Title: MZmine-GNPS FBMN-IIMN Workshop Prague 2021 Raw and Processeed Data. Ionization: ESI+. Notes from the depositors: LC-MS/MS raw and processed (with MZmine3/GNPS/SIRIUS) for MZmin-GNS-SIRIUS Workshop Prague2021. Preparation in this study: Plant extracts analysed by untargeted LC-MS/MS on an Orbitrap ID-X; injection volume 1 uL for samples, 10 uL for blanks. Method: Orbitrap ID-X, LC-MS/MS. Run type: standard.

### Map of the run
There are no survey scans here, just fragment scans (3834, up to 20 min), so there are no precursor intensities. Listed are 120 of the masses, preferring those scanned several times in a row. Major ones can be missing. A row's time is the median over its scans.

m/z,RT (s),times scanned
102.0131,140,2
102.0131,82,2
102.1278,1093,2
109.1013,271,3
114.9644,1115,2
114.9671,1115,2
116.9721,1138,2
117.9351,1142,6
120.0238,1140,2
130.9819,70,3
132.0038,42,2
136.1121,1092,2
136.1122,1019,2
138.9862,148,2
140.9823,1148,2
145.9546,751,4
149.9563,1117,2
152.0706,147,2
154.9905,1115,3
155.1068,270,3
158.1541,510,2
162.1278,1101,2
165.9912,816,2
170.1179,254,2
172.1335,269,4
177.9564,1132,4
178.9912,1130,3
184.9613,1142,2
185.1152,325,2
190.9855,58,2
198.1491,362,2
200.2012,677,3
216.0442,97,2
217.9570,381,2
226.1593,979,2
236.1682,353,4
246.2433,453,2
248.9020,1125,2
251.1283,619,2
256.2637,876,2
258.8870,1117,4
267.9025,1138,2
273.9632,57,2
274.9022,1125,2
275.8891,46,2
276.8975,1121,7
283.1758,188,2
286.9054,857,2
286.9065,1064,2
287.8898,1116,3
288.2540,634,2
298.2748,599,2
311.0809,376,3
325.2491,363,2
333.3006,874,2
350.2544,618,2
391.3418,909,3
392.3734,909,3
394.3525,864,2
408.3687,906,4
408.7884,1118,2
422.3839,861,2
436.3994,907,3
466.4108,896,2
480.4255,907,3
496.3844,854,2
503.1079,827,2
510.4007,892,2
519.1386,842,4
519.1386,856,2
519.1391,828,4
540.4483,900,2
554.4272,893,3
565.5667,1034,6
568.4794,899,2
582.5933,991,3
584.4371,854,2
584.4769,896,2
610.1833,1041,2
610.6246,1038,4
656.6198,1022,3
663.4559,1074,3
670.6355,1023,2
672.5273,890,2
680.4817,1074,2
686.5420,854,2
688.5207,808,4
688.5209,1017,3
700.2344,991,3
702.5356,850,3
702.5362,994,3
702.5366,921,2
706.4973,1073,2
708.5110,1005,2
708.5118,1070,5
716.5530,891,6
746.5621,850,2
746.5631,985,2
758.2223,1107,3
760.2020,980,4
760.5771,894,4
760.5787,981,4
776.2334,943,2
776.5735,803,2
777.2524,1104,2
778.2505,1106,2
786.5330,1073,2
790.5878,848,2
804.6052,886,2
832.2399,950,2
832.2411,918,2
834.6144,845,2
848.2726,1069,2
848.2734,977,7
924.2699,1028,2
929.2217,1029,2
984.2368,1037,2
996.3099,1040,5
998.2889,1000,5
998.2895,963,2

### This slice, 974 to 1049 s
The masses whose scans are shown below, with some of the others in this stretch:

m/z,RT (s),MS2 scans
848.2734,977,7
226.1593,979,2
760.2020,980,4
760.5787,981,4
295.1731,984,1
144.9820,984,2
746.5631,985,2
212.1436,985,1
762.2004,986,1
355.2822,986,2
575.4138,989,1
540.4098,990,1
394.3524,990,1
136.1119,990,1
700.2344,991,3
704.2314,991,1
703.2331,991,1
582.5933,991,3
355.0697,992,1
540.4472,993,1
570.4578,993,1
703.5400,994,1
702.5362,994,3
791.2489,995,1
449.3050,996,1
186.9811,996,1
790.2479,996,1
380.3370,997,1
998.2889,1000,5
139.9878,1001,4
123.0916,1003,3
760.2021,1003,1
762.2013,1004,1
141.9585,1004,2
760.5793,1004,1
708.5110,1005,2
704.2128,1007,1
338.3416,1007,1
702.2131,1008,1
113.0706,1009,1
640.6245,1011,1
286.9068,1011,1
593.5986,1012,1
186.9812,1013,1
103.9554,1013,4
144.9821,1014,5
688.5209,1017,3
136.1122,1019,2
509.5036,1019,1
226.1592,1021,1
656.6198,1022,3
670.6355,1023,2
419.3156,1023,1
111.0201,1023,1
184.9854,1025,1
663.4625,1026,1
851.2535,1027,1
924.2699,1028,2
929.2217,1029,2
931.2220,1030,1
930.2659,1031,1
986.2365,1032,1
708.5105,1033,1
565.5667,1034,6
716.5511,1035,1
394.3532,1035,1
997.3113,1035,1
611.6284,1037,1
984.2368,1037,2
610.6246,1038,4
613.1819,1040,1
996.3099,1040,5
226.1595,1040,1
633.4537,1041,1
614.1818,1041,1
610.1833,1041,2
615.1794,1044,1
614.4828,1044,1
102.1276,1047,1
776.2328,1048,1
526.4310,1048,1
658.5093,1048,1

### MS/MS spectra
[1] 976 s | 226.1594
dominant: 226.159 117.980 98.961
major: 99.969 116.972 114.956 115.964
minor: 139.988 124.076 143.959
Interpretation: No confident formula. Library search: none.

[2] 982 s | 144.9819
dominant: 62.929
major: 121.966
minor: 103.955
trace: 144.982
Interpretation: Reads as inorganic or metal-containing ion. Confidence 0.80.

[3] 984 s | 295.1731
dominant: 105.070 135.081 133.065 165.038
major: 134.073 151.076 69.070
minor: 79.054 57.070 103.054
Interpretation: Ion formula probably C17H27O2S+. Confidence 0.79.
Peaks: 135.081 C9H11O+; 134.073 C9H10O+•; 133.065 C9H9O+; 105.070 C8H9+; 103.054 C8H7+; 79.054 C6H7+; 69.070 C5H9+; 57.070 C4H9+

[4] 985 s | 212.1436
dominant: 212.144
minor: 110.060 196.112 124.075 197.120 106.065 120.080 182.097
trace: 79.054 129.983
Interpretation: Ion formula probably C15H18N+. Confidence 0.78.
Peaks: 212.144 C15H18N+ (precursor); 197.120 C14H15N+•; 196.112 C14H14N+ loss of CH4; 182.097 C13H12N+ loss of C2H6; 120.080 C8H10N+ loss of C7H8; 106.065 C7H8N+; 79.054 C6H7+

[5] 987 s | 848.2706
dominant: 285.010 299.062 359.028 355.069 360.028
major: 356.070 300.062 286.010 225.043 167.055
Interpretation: Reads as siloxane background ion. Confidence 0.95.

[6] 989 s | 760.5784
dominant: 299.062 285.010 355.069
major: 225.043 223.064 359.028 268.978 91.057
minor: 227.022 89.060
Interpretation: Reads as siloxane background ion. Confidence 0.95.

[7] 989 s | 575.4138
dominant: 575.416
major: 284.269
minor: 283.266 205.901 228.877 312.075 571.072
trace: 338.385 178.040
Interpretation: The ion is C29H60NaO9+. Another ion of the same compound would help confirm this.

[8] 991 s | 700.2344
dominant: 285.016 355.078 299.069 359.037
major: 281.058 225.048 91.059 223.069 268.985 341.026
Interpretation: Reads as siloxane background ion. A better scan would help confirm this. Confidence 0.93.

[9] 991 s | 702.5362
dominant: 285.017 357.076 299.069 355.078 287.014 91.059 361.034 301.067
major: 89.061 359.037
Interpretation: Ion formula probably C35H76NO12+. A better scan would help confirm this.

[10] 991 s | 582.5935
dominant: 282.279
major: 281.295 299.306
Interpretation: Ion formula probably C36H76N3O2+. Confidence 0.51.
Peaks: 299.306 C18H39N2O+; 282.279 C18H36NO+; 281.295 C18H37N2+
Structure candidates for C36H72N2O2 [M+NH4]+, most likely first: N-[2-(hexadecanoylamino)ethyl]octadecanamide, CCCCCCCCCCCCCCCCCC(=O)NCCNC(=O)CCCCCCCCCCCCCCC (0.43); something else (0.57)

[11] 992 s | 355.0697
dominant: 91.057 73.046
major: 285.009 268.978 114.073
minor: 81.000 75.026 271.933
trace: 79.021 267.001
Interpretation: Reads as siloxane background ion. Confidence 0.95.

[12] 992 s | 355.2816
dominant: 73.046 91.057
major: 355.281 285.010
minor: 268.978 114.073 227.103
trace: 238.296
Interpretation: Reads as siloxane background ion. Confidence 0.95.

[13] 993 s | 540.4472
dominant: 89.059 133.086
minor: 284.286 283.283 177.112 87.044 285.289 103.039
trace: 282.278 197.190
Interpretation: Likely formula C28H58O8 ([M+NH4]+, ion C28H62NO8+). A better scan would help confirm this. Confidence 0.87.
Peaks: 103.039 C4H7O3+; 87.044 C4H7O2+
Structure candidates for C28H58O8 [M+NH4]+, most likely first: CCCCCCCCCCCCCCOCCOCCOCCOCCOCCOCCOCCO (0.31); CCCCCCCCCCCCC(C)OCCOCCOCCOCCOCCOCCOCCO (in silico) (0.07); something else (0.62)

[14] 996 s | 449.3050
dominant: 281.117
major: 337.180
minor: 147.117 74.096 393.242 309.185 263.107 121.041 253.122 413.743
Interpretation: Tentative formulas, best first: C22H45N2O5S+ 0.14. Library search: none.

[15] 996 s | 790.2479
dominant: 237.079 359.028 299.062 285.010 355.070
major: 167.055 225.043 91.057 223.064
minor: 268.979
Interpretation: Reads as siloxane background ion. Confidence 0.95.

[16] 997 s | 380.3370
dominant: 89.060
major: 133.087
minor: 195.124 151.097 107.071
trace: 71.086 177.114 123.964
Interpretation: [M+NH4]+ of C20H42O5; probably 3,6,9,12-Tetraoxatetracosan-1-ol, CCCCCCCCCCCCOCCOCCOCCOCCO or a near isomer. Confidence 0.82. Class: Organooxygen compounds.
Peaks: 151.097 C6H15O4+; 107.071 C4H11O3+
Structure candidates for C20H42O5 [M+NH4]+, most likely first: 3,6,9,12-Tetraoxatetracosan-1-ol, CCCCCCCCCCCCOCCOCCOCCOCCO (0.34); 2-[2-[2-(2-dodecan-2-yloxyethoxy)ethoxy]ethoxy]ethanol, CCCCCCCCCCC(C)OCCOCCOCCOCCO (0.09); 2-[2-[2-(2-dodecan-3-yloxyethoxy)ethoxy]ethoxy]ethanol, CCCCCCCCCC(CC)OCCOCCOCCOCCO (0.06); something else (0.51)

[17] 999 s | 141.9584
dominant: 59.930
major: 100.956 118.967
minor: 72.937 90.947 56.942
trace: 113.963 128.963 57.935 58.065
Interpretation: Reads as inorganic or metal-containing ion. Confidence 0.80.

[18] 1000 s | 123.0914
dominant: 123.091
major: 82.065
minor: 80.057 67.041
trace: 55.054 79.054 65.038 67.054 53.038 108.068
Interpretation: Tentative formulas, best first: C7H11N2+ 0.62. If right, neutral C7H10N2, [M+H]+. If C7H11N2+: assigned ions: 82.065 C5H8N+, 79.054 C6H7+, 67.054 C5H7+, 65.038 C5H5+, 55.054 C4H7+, 53.038 C4H5+. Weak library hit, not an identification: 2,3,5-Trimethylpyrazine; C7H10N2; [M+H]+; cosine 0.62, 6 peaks.

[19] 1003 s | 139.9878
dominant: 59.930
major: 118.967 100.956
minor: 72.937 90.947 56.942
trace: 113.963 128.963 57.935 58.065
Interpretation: Reads as inorganic or metal-containing ion. Confidence 0.80.

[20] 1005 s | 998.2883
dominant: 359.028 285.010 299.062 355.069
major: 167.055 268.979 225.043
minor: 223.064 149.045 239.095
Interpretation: Reads as siloxane background ion. Confidence 0.95.

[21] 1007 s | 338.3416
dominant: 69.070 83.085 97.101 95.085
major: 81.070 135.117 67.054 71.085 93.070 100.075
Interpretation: Likely formula C22H43NO ([M+H]+, ion C22H44NO+). Confidence 0.91. Class: Fatty Acyls.
Peaks: 135.117 C10H15+; 100.075 C5H10NO+; 97.101 C7H13+; 95.085 C7H11+; 93.070 C7H9+; 83.085 C6H11+; 81.070 C6H9+; 71.085 C5H11+; 69.070 C5H9+; 67.054 C5H7+

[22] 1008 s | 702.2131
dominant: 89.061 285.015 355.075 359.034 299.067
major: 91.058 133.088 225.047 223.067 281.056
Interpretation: Reads as siloxane background ion. Confidence 0.95.

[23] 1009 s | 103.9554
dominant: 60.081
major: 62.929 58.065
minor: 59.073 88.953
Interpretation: No confident formula. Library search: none.

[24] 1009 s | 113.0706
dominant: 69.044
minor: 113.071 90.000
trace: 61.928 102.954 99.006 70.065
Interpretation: [M+H]+ of C5H8N2O; a weak lead is OCCn1ccnc1 or something close to it. Confidence 0.51.
Peaks: 113.071 C5H9N2O+ (precursor); 69.044 C3H5N2+ loss of C2H4O
Structure candidates for C5H8N2O [M+H]+, most likely first: OCCn1ccnc1 (0.36); something else (0.64)

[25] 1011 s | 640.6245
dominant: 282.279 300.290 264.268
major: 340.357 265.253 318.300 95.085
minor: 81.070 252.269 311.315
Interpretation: Likely the lipid Cer 40:0;O3 (C40H81NO4, [M+H]+). Confidence 0.74.
Peaks: 340.357 C22H46NO+; 318.300 C18H40NO3+; 300.290 C18H38NO2+; 282.279 C18H36NO+; 265.253 C18H33O+; 264.268 C18H34N+; 252.269 C17H34N+; 95.085 C7H11+; 81.070 C6H9+

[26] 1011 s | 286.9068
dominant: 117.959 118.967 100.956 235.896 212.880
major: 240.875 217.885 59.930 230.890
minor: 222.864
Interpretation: Reads as inorganic or metal-containing ion. Confidence 0.80.

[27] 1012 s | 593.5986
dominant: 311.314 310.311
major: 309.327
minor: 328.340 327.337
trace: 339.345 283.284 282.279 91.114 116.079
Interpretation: Ion formula probably C38H77N2O2+. The call may need more than this one scan. Confidence 0.70.
Peaks: 327.337 C20H43N2O+; 310.311 C20H40NO+; 309.327 C20H41N2+
Structure candidates for C38H76N2O2 [M+H]+, most likely first: CCCCCCCCCCCCCCCCCC(=O)NCCNC(=O)CCCCCCCCCCCCCCCCC (0.45); N-(2-aminoethyl)-N-octadecanoyloctadecanamide, CCCCCCCCCCCCCCCCCC(=O)N(CCN)C(=O)CCCCCCCCCCCCCCCCC (0.03); something else (0.52)

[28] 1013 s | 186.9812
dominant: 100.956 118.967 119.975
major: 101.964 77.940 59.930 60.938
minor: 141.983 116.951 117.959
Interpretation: Reads as inorganic or metal-containing ion. Confidence 0.80.

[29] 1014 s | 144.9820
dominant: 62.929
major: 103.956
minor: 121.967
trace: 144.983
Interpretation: Reads as inorganic or metal-containing ion. Confidence 0.80.

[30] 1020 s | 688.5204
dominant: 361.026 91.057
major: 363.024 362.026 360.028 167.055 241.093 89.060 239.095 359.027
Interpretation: Ion formula probably C34H74NO12+. A better scan would help confirm this.

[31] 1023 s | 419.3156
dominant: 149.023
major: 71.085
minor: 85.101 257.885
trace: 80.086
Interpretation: Likely formula C26H42O4 ([M+H]+, ion C26H43O4+). Confidence 0.78.
Peaks: 149.023 C8H5O3+; 85.101 C6H13+; 71.085 C5H11+

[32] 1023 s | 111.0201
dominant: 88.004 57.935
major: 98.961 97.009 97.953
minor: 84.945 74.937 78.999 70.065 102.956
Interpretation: Reads as inorganic or metal-containing ion. Confidence 0.80.

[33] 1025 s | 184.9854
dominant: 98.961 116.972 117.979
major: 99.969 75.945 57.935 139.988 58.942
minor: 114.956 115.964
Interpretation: Reads as inorganic or metal-containing ion. Confidence 0.80.

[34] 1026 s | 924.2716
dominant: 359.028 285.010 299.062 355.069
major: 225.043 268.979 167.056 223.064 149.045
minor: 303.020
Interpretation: Reads as siloxane background ion. Confidence 0.95.

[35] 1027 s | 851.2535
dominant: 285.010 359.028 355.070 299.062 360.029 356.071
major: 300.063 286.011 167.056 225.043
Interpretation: Reads as siloxane background ion. Confidence 0.95.

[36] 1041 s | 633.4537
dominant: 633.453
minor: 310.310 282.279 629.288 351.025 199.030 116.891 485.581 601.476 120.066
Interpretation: Ion formula probably C32H66NaO10+. Another ion of the same compound would help confirm this.

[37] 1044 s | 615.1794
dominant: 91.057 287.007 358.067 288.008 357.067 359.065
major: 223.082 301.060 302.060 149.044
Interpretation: No confident formula. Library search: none.

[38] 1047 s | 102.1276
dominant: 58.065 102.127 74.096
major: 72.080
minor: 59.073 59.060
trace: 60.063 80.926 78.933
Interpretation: [M+H]+ of C6H15N, probably Triethylamine, CCN(CC)CC. Confidence 0.81.
Peaks: 102.127 C6H16N+ (precursor); 74.096 C4H12N+ loss of C2H4; 72.080 C4H10N+ loss of C2H6; 58.065 C3H8N+ loss of C3H8
Structure candidates for C6H15N [M+H]+, most likely first: Triethylamine, CCN(CC)CC (0.81); something else (0.19)

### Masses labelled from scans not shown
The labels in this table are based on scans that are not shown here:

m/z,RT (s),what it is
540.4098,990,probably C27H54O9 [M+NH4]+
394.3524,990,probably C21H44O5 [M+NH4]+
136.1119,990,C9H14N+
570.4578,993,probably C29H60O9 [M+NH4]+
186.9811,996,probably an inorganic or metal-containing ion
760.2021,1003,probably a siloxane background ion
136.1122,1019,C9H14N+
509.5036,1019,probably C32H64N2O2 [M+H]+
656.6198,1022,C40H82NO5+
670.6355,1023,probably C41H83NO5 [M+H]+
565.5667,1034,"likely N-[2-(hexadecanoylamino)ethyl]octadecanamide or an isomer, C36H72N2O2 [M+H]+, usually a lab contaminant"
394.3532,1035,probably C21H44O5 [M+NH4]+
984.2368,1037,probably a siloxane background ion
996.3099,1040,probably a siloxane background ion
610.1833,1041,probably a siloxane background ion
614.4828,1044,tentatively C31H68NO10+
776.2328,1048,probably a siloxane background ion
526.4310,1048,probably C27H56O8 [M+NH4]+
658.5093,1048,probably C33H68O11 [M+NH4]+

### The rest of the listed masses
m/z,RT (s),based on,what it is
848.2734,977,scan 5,probably a siloxane background ion
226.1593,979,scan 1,no label
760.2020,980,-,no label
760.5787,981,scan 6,probably a siloxane background ion
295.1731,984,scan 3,tentatively C17H27O2S+
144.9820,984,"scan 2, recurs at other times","probably an inorganic or metal-containing ion (perhaps background, or a peak's tail)"
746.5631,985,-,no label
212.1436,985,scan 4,tentatively C15H18N+
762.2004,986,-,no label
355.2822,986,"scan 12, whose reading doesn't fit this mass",no label
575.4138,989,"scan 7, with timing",probably [M+Na]+ of the molecule that gives 570.4578 (C29H60O9)
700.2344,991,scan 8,probably a siloxane background ion
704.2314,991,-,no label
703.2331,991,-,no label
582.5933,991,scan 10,tentatively C36H76N3O2+
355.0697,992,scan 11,probably a siloxane background ion
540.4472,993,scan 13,probably C28H58O8 [M+NH4]+
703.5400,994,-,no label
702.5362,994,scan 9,tentatively C35H76NO12+
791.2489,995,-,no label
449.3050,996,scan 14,no label
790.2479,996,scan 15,probably a siloxane background ion
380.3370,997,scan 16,"likely 3,6,9,12-Tetraoxatetracosan-1-ol or an isomer, C20H42O5 [M+NH4]+, usually a lab contaminant"
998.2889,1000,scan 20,probably a siloxane background ion
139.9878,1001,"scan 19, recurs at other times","probably an inorganic or metal-containing ion (perhaps background, or a peak's tail)"
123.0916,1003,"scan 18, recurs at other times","no label (perhaps background, or a peak's tail)"
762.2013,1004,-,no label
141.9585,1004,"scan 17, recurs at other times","probably an inorganic or metal-containing ion (perhaps background, or a peak's tail)"
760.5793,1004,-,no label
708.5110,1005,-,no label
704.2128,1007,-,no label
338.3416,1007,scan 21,probably C22H43NO [M+H]+
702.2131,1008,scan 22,probably a siloxane background ion
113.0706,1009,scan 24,"tentatively OCCn1ccnc1 or an isomer, C5H8N2O [M+H]+"
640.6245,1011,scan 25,"likely Cer 40:0;O3, C40H81NO4 [M+H]+"
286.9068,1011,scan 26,probably an inorganic or metal-containing ion
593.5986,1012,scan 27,tentatively C38H77N2O2+
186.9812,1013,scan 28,probably an inorganic or metal-containing ion
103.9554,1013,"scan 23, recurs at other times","no label (perhaps background, or a peak's tail)"
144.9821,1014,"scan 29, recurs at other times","probably an inorganic or metal-containing ion (perhaps background, or a peak's tail)"
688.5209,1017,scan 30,tentatively C34H74NO12+
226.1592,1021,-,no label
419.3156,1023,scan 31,probably C26H42O4 [M+H]+
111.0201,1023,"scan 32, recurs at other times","probably an inorganic or metal-containing ion (perhaps background, or a peak's tail)"
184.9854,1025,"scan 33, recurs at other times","probably an inorganic or metal-containing ion (perhaps background, or a peak's tail)"
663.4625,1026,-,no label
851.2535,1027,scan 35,probably a siloxane background ion
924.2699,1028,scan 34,probably a siloxane background ion
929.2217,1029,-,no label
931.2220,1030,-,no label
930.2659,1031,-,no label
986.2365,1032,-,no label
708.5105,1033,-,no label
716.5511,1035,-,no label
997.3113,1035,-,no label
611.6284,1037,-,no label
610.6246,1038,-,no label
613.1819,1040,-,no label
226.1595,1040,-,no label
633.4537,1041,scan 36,tentatively C32H66NaO10+
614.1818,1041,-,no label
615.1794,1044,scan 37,no label
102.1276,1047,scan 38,"likely Triethylamine, C6H15N [M+H]+, usually a lab contaminant"

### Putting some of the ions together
- At 993 s, 2 masses probably come from one molecule, C29H60O9: 570.4578 [M+NH4]+ and 575.4138 [M+Na]+.